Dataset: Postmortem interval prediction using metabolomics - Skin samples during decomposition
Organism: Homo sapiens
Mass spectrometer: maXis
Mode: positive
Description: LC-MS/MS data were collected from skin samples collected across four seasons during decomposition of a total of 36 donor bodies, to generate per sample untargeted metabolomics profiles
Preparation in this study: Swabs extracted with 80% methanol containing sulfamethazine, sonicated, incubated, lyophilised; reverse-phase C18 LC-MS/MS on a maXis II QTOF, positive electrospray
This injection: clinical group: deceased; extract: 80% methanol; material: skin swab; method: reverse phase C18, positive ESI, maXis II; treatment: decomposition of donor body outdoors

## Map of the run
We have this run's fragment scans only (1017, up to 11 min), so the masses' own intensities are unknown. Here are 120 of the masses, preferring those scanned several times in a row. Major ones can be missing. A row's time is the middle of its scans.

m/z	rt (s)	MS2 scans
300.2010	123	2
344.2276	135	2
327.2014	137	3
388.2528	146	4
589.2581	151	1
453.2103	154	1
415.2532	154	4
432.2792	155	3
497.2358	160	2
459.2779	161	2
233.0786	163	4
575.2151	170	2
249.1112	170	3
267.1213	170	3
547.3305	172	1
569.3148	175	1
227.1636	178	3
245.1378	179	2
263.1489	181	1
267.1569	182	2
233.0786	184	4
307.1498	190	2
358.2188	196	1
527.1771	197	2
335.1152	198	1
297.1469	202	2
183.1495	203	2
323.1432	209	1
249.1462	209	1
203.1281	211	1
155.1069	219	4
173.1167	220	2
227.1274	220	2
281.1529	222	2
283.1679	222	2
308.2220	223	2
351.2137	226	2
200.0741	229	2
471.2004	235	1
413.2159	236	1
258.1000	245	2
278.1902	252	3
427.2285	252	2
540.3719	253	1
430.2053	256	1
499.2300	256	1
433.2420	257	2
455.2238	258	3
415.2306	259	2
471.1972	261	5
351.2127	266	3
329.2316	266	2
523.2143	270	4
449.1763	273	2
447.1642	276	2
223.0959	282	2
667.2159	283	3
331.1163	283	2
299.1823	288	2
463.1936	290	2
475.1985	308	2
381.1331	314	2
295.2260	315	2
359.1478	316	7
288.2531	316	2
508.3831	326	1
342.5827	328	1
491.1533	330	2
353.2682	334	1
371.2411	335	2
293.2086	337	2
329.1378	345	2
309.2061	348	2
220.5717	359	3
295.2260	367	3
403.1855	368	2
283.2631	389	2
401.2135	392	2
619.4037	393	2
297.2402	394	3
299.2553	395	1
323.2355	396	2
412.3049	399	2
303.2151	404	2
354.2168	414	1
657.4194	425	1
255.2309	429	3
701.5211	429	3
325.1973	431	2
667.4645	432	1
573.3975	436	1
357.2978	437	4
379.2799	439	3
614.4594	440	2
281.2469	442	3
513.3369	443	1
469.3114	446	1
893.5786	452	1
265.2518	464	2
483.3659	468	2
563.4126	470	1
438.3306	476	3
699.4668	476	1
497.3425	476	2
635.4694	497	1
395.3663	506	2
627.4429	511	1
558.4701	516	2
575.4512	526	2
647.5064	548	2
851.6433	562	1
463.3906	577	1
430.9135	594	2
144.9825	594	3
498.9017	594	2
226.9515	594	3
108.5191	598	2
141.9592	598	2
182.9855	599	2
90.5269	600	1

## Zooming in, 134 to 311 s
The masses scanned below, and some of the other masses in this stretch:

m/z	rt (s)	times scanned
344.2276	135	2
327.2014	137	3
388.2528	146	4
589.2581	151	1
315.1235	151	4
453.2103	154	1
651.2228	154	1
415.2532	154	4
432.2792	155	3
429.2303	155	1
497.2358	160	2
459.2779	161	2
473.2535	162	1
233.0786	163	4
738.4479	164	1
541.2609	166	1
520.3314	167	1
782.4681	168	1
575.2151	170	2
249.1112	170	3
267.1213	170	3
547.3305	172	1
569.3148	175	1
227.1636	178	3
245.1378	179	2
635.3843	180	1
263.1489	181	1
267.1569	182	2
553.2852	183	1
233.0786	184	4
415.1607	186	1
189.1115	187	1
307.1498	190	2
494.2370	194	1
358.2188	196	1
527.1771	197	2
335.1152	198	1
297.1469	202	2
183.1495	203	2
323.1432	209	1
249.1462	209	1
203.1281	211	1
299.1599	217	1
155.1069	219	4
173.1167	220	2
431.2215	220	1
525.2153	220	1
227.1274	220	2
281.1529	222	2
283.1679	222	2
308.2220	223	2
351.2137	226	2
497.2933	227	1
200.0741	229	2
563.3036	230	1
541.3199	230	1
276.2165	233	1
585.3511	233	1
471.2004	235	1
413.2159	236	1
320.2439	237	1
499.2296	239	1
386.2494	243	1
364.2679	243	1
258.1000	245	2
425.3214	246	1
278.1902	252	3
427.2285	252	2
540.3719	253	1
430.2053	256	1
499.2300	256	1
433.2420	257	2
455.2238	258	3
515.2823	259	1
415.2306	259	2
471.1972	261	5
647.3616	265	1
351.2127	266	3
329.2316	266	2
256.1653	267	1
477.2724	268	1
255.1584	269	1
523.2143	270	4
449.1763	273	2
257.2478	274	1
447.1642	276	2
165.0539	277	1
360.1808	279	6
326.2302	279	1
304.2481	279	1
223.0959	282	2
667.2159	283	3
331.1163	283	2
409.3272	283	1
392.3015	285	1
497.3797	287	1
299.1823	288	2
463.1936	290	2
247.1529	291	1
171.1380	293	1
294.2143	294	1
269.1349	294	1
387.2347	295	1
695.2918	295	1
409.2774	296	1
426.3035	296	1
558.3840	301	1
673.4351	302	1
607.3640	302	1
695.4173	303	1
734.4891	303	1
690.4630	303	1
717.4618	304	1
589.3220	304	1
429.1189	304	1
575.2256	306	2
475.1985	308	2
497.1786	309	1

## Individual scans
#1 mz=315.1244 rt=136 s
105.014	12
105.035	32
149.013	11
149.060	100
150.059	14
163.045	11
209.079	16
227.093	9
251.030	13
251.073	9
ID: Ion C18H19O5+, likely [M+H]+ of C18H18O5; structure open. This scan alone may not settle the call.
Peak formulas, by exact mass: 105.035 C7H5O+; 149.060 C9H9O2+; 209.079 C11H13O4+; 227.093 C11H15O5+ (C7H4 lost); 251.073 C16H11O3+
Possible structures for C18H18O5 [M+H]+ (probability): Diethylene glycol dibenzoate, O=C(OCCOCCOC(=O)c1ccccc1)c1ccccc1 (13%); none of these (87%)

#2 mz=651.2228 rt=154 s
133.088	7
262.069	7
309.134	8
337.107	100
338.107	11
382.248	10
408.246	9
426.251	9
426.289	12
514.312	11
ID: Composition C36H36NaO10+; not identified further. This scan alone may not settle the call.

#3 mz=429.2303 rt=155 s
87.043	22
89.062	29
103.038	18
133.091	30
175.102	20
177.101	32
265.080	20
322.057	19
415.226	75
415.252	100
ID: Ion formula probably C18H37O11+. This spectrum alone may not be enough to confirm it. Some main peaks are unassigned, so the spectrum may be mixed.

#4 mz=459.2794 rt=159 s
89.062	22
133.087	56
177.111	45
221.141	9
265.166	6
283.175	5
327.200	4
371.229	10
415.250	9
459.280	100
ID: Tentatively decaethylene glycol, OCCOCCOCCOCCOCCOCCOCCOCCOCCOCCO (C20H42O11, [M+H]+). Likely class: Organooxygen compounds.
Peak formulas, by exact mass: 133.087 C6H13O3+; 177.111 C8H17O4+; 221.141 C10H21O5+; 265.166 C12H25O6+; 283.175 C12H27O7+; 327.200 C14H31O8+; 371.229 C16H35O9+ (C4H8O2 lost); 415.250 C18H39O10+ (C2H4O lost); 459.280 precursor
Possible structures for C20H42O11 [M+H]+ (probability): decaethylene glycol, OCCOCCOCCOCCOCCOCCOCCOCCOCCOCCO (59%); none of these (41%)

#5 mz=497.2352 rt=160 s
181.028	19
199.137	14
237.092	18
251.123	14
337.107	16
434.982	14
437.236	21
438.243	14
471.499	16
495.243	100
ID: Comes out with scan 4, and together they fit one molecule, C20H42O11, as [M+H]+ there and [M+K]+ here. That would make the ion C20H42KO11+.

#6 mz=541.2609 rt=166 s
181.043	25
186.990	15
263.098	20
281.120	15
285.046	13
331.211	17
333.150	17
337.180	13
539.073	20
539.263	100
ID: Ion formula probably C22H46KO12+. Another ion of the same compound would help confirm this.

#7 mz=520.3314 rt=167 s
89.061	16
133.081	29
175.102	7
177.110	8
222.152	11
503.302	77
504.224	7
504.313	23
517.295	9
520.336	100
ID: Likely undecaethylene glycol, OCCOCCOCCOCCOCCOCCOCCOCCOCCOCCOCCO (C22H46O12, [M+NH4]+). This scan alone may not settle the call.
Peak formulas, by exact mass: 89.061 C4H9O2+ (piece *CCOCCO); 503.302 C22H47O12+ (NH3 lost); 520.336 precursor
Possible structures for C22H46O12 [M+NH4]+ (probability): undecaethylene glycol, OCCOCCOCCOCCOCCOCCOCCOCCOCCOCCOCCO (79%); none of these (21%)

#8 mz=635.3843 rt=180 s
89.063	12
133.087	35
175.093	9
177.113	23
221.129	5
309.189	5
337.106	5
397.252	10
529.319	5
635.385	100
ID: Likely HO-PEG14-OH, OCCOCCOCCOCCOCCOCCOCCOCCOCCOCCOCCOCCOCCOCCO (C28H58O15, [M+H]+).
Peak formulas, by exact mass: 133.087 C6H13O3+ (piece *CCOCCOCCO); 177.113 C8H17O4+ (piece *CCOCCOCCOCCO); 309.189 C14H29O7+ (piece *CCOCCOCCOCCOCCOCCOCCO); 529.319 C24H49O12+ (piece *CCOCCOCCOCCOCCOCCOCCOCCOCCOCCOCCOCCO); 635.385 precursor
Possible structures for C28H58O15 [M+H]+ (probability): HO-PEG14-OH, OCCOCCOCCOCCOCCOCCOCCOCCOCCOCCOCCOCCOCCOCCO (83%); none of these (17%)

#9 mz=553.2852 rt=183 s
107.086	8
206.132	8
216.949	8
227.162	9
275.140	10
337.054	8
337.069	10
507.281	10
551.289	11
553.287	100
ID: Losses from the precursor: CH2O2 to 507.281. Low-mass fragments fit 107.086 C8H11+. No formula scored well. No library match.

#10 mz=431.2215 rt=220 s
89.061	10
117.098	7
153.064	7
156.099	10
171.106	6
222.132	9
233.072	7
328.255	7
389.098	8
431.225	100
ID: Low-mass fragments fit 89.061 C4H9O2+. No formula scored well. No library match.

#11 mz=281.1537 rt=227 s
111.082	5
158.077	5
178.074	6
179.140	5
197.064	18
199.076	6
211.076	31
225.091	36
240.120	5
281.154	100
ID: Ion C19H21O2+, likely [M+H]+ of C19H20O2; structure open.

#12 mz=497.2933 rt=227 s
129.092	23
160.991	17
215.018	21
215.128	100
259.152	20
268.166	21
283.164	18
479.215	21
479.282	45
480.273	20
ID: Composition C23H45O11+; not identified further. This scan alone may not settle the call.

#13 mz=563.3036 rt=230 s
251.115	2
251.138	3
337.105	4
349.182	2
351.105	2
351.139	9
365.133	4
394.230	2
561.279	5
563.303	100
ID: No formula scored well. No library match.

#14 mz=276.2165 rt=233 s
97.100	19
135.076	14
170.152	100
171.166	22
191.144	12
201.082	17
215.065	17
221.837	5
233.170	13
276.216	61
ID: Likely N-[2-[2-(2-hydroxyethoxy)ethoxy]ethyl]octanamide, CCCCCCCC(=O)NCCOCCOCCO (C14H29NO4, [M+H]+). This scan alone may not settle the call.
Peak formulas, by exact mass: 97.100 C7H13+; 170.152 C10H20NO+ (piece *CCNC(=O)CCCCCCC); 191.144 C13H19O+; 276.216 precursor
Possible structures for C14H29NO4 [M+H]+ (probability): N-[2-[2-(2-hydroxyethoxy)ethoxy]ethyl]octanamide, CCCCCCCC(=O)NCCOCCOCCO (74%); none of these (26%)

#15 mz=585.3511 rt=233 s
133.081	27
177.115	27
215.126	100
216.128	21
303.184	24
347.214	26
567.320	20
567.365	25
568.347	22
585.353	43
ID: Ion formula probably C27H53O13+. Another ion of the same compound would help confirm this.

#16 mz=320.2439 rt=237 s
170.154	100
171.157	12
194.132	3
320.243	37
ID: Tentatively N-[2-[2-[2-(2-hydroxyethoxy)ethoxy]ethoxy]ethyl]octanamide, CCCCCCCC(=O)NCCOCCOCCOCCO (C16H33NO5, [M+H]+). Likely class: Carboxylic acids and derivatives.
Peak formulas, by exact mass: 170.154 C10H20NO+; 320.243 precursor
Possible structures for C16H33NO5 [M+H]+ (probability): N-[2-[2-[2-(2-hydroxyethoxy)ethoxy]ethoxy]ethyl]octanamide, CCCCCCCC(=O)NCCOCCOCCOCCO (60%); none of these (40%)

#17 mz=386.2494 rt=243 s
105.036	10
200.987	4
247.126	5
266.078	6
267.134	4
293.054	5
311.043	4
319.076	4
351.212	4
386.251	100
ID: Losses from the precursor: H2O + NH3 to 351.212. No formula scored well. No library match.

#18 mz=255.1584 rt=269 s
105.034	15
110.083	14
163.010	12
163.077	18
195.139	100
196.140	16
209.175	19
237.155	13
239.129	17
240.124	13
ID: Losses from the precursor: C2H4O2 to 195.139. Formula candidates: C14H23O4+ 0.22. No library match.

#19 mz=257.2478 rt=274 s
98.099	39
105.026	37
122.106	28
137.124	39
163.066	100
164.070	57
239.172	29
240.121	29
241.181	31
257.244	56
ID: Ion formula probably C16H33O2+. This scan alone may not settle the call. Some main peaks are unassigned, so the spectrum may be mixed.

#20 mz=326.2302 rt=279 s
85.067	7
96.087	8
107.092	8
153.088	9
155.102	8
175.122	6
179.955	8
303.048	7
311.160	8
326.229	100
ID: No formula scored well. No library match.

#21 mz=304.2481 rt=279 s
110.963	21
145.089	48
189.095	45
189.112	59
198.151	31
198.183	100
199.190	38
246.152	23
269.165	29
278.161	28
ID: Composition C16H34NO4+; not identified further. This scan alone may not settle the call.

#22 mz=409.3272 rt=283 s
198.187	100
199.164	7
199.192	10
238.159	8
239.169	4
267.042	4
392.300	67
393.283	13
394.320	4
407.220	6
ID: Ion formula probably C20H45N2O6+. Another ion of the same compound would help confirm this.
Peak formulas, by exact mass: 198.187 C12H24NO+; 392.300 C20H42NO6+ (NH3 lost)

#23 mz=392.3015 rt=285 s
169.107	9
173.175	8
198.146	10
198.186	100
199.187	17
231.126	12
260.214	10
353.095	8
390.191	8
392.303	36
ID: Ion C20H42NO6+, likely [M+H]+ of C20H41NO6; structure open. This scan alone may not settle the call.
Peak formulas, by exact mass: 198.186 C12H24NO+; 392.303 precursor
Possible structures for C20H41NO6 [M+H]+ (probability): CCCCCCCCCC(=O)NCCOCCOCCOCCOCCO (in silico) (16%); none of these (84%)

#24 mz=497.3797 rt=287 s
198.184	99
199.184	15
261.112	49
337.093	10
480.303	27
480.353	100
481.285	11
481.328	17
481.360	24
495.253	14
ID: Losses from the precursor: NH3 to 480.353. Formula candidates: C24H53N2O8+ 0.26. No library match.

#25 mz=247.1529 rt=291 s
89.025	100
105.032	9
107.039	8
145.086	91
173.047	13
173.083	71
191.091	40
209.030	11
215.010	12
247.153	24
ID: Composition C12H23O5+; not identified further. This scan alone may not settle the call. Some main peaks are unassigned, so the spectrum may be mixed.

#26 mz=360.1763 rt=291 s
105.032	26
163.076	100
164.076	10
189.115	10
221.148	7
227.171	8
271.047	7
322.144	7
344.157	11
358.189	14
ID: Ion C20H26NO5+, likely [M+H]+ of C20H25NO5; structure open. This scan alone may not settle the call.
Peak formulas, by exact mass: 105.032 C7H5O+; 163.076 C10H11O2+

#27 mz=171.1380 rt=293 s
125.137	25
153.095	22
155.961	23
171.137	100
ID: Ion C10H19O2+, likely [M+H]+ of C10H18O2; structure open.

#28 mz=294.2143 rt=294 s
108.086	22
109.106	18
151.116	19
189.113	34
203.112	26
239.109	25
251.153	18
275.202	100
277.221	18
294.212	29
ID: Ion formula probably C18H29O3+. What was isolated is the M+1 isotope of that ion.

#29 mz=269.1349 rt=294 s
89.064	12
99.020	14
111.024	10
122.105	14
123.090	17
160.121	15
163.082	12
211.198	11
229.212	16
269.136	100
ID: Composition C12H22NaO5+; not identified further. Another ion of the same compound would help confirm this.

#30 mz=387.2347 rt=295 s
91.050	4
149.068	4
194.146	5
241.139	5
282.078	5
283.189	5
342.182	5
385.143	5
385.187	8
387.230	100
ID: No formula scored well. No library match.

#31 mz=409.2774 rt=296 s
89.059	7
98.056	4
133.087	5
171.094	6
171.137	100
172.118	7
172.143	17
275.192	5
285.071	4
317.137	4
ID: Ion formula probably C20H41O8+.
Peak formulas, by exact mass: 89.059 C4H9O2+; 133.087 C6H13O3+; 171.137 C10H19O2+
Possible structures for C20H40O8 [M+H]+ (probability): CCCCC(CC)C(=O)OCCOCCOCCOCCOCCOCCO (4%); CCCCCCCC(=O)OCCOCCOCCOCCOC(O)CCCO (4%); CCCCCCCC(=O)OCCOCCOCCOCCOCCOCCO (3%); none of these (89%)

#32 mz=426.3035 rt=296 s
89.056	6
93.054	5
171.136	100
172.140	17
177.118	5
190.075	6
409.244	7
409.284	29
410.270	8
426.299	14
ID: Composition C20H44NO8+; not identified further. This scan alone may not settle the call. Some main peaks are unassigned, so the spectrum may be mixed.

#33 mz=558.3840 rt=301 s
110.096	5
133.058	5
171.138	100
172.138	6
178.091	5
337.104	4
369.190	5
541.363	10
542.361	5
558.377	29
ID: Ion formula probably C26H56NO11+. Another ion of the same compound would help confirm this.
Peak formulas, by exact mass: 171.138 C10H19O2+; 541.363 C26H53O11+ (NH3 lost)

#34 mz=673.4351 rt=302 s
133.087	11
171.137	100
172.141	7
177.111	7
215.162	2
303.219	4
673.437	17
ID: Tentatively CCCCCCCC(=O)OCCOCCOCCOCCOCCOCCOCCOCCOCCOCCOCCOCCO (C32H64O14, [M+H]+). Likely class: Fatty Acyls.
Peak formulas, by exact mass: 133.087 C6H13O3+; 171.137 C10H19O2+; 177.111 C8H17O4+; 673.437 precursor
Possible structures for C32H64O14 [M+H]+ (probability): CCCCCCCC(=O)OCCOCCOCCOCCOCCOCCOCCOCCOCCOCCOCCOCCO (69%); CCCCC(CC)C(=O)OCCOCCOCCOCCOCCOCCOCCOCCOCCOCCOCCOCCO (8%); none of these (23%)

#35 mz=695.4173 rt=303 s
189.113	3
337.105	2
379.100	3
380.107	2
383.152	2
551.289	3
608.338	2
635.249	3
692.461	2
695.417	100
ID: Comes out with scan 34, and the two masses fit one molecule, C32H64O14, as [M+H]+ there and [M+Na]+ here. Tentatively CCCCCCCC(=O)OCCOCCOCCOCCOCCOCCOCCOCCOCCOCCOCCOCCO (C32H64O14, [M+Na]+). Likely class: Fatty Acyls. Another ion of the same compound would help confirm this.
Peak formulas, by exact mass: 189.113 C9H17O4+; 695.417 precursor

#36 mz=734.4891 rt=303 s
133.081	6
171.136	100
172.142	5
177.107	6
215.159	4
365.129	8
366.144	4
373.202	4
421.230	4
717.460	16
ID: Tentatively CCCCCCCC(=O)OCCOCCOCCOCCOCCOCCOCCOCCOCCOCCOCCOCCOCCO (C34H68O15, [M+NH4]+). Likely class: Fatty Acyls. This scan alone may not settle the call.
Peak formulas, by exact mass: 171.136 C10H19O2+; 717.460 C34H69O15+ (NH3 lost)
Possible structures for C34H68O15 [M+NH4]+ (probability): CCCCCCCC(=O)OCCOCCOCCOCCOCCOCCOCCOCCOCCOCCOCCOCCOCCO (68%); CCCCC(CC)C(=O)OCCOCCOCCOCCOCCOCCOCCOCCOCCOCCOCCOCCOCCO (3%); none of these (29%)

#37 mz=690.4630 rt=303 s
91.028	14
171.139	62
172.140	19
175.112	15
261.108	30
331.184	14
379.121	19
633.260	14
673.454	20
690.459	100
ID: Elutes with scan 34, and together they fit one molecule, C32H64O14, as [M+H]+ there and [M+NH4]+ here. So this ion is probably C32H68NO14+.
Peak formulas, by exact mass: 171.139 C10H19O2+; 175.112 C12H15O+; 690.459 precursor

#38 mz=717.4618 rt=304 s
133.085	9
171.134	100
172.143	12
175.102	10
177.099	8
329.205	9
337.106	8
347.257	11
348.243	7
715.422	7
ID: Appears at about the same time as scan 36, and the two masses fit one molecule, C34H68O15, as [M+NH4]+ there and [M+H]+ here. That would make the ion C34H69O15+.

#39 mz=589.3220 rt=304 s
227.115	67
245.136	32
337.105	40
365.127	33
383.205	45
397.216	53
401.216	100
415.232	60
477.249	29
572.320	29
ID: Ion formula probably C29H49O12+.
Peak formulas, by exact mass: 227.115 C8H19O7+; 245.136 C12H21O5+; 383.205 C20H31O7+; 401.216 C20H33O8+; 415.232 C21H35O8+; 477.249 C26H37O8+

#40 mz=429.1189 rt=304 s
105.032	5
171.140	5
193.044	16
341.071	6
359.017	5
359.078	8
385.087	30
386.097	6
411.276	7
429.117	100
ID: Ion formula probably C22H21O9+. This scan alone may not settle the call.

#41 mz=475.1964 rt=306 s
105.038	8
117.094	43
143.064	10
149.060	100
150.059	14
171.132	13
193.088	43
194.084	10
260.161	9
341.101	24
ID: Ion C25H31O9+, likely [M+H]+ of C25H30O9; structure open. Likely class: Benzene and substituted derivatives. Another ion of the same compound would help confirm this.
Peak formulas, by exact mass: 149.060 C9H9O2+; 193.088 C11H13O3+; 341.101 C19H17O6+

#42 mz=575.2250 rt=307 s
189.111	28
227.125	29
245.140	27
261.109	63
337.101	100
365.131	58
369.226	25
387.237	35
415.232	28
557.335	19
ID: Ion formula probably C31H36NaO9+. This scan alone may not settle the call. Some main peaks are unassigned, so the spectrum may be mixed.

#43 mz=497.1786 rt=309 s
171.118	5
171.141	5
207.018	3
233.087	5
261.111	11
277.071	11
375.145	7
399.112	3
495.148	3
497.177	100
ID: Elutes with scan 41, and the two masses fit one molecule, C25H30O9, as [M+H]+ there and [M+Na]+ here. So this ion is probably C25H30NaO9+.
Peak formulas, by exact mass: 171.118 C13H15+; 399.112 C21H19O8+; 497.177 precursor

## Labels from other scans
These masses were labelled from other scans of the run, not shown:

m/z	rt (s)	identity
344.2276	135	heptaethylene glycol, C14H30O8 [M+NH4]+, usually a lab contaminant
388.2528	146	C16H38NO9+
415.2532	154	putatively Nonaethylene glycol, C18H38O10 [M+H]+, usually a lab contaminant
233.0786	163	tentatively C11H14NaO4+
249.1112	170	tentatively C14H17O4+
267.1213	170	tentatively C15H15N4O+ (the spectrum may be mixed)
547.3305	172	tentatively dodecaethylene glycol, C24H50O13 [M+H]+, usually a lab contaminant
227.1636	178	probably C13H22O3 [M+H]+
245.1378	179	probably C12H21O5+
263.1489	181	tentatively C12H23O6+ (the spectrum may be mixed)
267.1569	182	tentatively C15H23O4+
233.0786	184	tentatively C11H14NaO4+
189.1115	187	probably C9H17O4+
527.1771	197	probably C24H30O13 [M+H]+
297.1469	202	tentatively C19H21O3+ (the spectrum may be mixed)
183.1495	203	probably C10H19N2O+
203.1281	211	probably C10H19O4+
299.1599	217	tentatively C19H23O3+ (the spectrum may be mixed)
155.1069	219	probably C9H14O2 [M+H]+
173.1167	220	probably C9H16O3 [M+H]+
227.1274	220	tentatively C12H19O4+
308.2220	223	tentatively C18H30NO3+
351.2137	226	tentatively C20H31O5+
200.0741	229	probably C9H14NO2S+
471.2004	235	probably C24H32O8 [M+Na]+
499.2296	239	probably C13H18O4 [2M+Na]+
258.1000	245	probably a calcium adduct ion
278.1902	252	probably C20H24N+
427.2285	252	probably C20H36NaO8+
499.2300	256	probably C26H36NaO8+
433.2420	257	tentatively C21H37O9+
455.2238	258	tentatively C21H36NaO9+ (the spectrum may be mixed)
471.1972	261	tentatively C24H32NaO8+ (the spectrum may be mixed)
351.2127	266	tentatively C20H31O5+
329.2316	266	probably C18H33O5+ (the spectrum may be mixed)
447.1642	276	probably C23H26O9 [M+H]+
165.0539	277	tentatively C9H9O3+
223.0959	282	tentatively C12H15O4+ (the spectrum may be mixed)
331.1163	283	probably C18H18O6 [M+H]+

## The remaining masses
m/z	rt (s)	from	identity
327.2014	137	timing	probably [M+H]+ of the molecule that gives 344.2276 (heptaethylene glycol), usually a lab contaminant
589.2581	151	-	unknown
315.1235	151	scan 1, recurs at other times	probably C18H18O5 [M+H]+ (perhaps background, or a peak's tail)
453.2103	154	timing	probably [M+K]+ of the molecule that gives 415.2532 (putatively Nonaethylene glycol), usually a lab contaminant
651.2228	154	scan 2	probably C36H36NaO10+
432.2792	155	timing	probably [M+NH4]+ of the molecule that gives 415.2532 (putatively Nonaethylene glycol), usually a lab contaminant
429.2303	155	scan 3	tentatively C18H37O11+ (the spectrum may be mixed)
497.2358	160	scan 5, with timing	probably [M+K]+ of the molecule that gives 459.2779 (tentatively decaethylene glycol), usually a lab contaminant
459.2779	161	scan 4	tentatively decaethylene glycol, C20H42O11 [M+H]+, usually a lab contaminant
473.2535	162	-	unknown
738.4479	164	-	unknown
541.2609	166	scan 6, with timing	probably [M+K]+ of the molecule that gives 520.3314 (likely undecaethylene glycol), usually a lab contaminant
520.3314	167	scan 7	likely undecaethylene glycol, C22H46O12 [M+NH4]+, usually a lab contaminant
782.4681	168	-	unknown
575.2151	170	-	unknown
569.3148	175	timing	probably [M+Na]+ of the molecule that gives 547.3305 (tentatively dodecaethylene glycol), usually a lab contaminant
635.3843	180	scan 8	likely HO-PEG14-OH, C28H58O15 [M+H]+, usually a lab contaminant
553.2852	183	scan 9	unknown
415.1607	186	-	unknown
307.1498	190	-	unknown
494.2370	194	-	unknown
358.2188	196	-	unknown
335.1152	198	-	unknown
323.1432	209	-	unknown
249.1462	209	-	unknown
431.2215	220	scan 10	unknown
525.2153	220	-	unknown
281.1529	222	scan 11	probably C19H20O2 [M+H]+
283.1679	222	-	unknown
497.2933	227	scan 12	probably C23H45O11+
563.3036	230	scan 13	unknown
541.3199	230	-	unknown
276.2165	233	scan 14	likely N-[2-[2-(2-hydroxyethoxy)ethoxy]ethyl]octanamide, C14H29NO4 [M+H]+, though it lies in a PEG-type series
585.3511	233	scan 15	tentatively C27H53O13+
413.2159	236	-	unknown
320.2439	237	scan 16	tentatively N-[2-[2-[2-(2-hydroxyethoxy)ethoxy]ethoxy]ethyl]octanamide, C16H33NO5 [M+H]+, usually a lab contaminant
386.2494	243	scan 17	unknown
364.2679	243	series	probably a PEG-type polymer or detergent, in a series with steps of C2H4O
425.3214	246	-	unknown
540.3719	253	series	probably a PEG-type polymer or detergent, in a series with steps of C2H4O
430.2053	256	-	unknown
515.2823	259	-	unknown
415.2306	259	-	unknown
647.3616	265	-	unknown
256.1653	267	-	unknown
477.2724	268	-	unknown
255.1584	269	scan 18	unknown
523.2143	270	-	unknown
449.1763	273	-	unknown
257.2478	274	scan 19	tentatively C16H33O2+ (the spectrum may be mixed)
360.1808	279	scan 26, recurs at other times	probably C20H25NO5 [M+H]+ (perhaps background, or a peak's tail)
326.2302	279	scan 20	unknown
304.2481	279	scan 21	probably C16H34NO4+
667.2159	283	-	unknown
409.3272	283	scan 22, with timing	probably [M+NH4]+ of the molecule that gives 392.3015 (C20H41NO6)
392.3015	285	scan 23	probably C20H41NO6 [M+H]+
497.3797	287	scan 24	unknown
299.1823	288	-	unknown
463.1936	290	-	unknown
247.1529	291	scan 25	probably C12H23O5+ (the spectrum may be mixed)
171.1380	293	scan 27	probably C10H18O2 [M+H]+
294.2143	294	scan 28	perhaps an isotope peak of C18H29O3+
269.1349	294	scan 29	probably C12H22NaO5+
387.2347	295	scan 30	unknown
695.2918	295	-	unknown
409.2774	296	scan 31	tentatively C20H41O8+
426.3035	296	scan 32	probably C20H44NO8+ (the spectrum may be mixed)
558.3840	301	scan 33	tentatively C26H56NO11+
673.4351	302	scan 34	tentatively CCCCCCCC(=O)OCCOCCOCCOCCOCCOCCOCCOCCOCCOCCOCCOCCO, C32H64O14 [M+H]+, usually a lab contaminant
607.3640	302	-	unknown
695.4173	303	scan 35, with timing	probably [M+Na]+ of the molecule that gives 673.4351 (C32H64O14), usually a lab contaminant
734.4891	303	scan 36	tentatively CCCCCCCC(=O)OCCOCCOCCOCCOCCOCCOCCOCCOCCOCCOCCOCCOCCO, C34H68O15 [M+NH4]+, usually a lab contaminant
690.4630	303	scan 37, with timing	probably [M+NH4]+ of the molecule that gives 673.4351 (C32H64O14), usually a lab contaminant
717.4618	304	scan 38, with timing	probably [M+H]+ of the molecule that gives 734.4891 (C34H68O15), usually a lab contaminant
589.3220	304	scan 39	tentatively C29H49O12+
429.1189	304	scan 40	tentatively C22H21O9+
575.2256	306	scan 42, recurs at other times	tentatively C31H36NaO9+ (the spectrum may be mixed) (perhaps background, or a peak's tail)
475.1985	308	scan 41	probably C25H30O9 [M+H]+
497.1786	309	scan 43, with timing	probably [M+Na]+ of the molecule that gives 475.1985 (C25H30O9)

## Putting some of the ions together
- At 135 s, 2 masses probably come from one molecule, heptaethylene glycol (C14H30O8), usually a lab contaminant: 344.2276 [M+NH4]+ and 327.2014 [M+H]+.
- At 154 s, 3 masses probably come from one molecule, putatively Nonaethylene glycol (C18H38O10), usually a lab contaminant: 415.2532 [M+H]+, 432.2792 [M+NH4]+ and 453.2103 [M+K]+.
- At 161 s, 2 masses probably come from one molecule, tentatively decaethylene glycol (C20H42O11), usually a lab contaminant: 459.2779 [M+H]+ and 497.2358 [M+K]+.
- At 167 s, 2 masses probably come from one molecule, likely undecaethylene glycol (C22H46O12), usually a lab contaminant: 520.3314 [M+NH4]+ and 541.2609 [M+K]+.
- At 172 s, 2 masses probably come from one molecule, tentatively dodecaethylene glycol (C24H50O13), usually a lab contaminant: 547.3305 [M+H]+ and 569.3148 [M+Na]+.
- At 285 s, 2 masses probably come from one molecule, C20H41NO6: 392.3015 [M+H]+ and 409.3272 [M+NH4]+.
- At 302 s, 3 masses probably come from one molecule, tentatively CCCCCCCC(=O)OCCOCCOCCOCCOCCOCCOCCOCCOCCOCCOCCOCCO (C32H64O14), usually a lab contaminant: 673.4351 [M+H]+, 695.4173 [M+Na]+ and 690.4630 [M+NH4]+.
- At 303 s, 2 masses probably come from one molecule, tentatively CCCCCCCC(=O)OCCOCCOCCOCCOCCOCCOCCOCCOCCOCCOCCOCCOCCO (C34H68O15), usually a lab contaminant: 734.4891 [M+NH4]+ and 717.4618 [M+H]+.
- At 308 s, 2 masses probably come from one molecule, C25H30O9: 475.1985 [M+H]+ and 497.1786 [M+Na]+.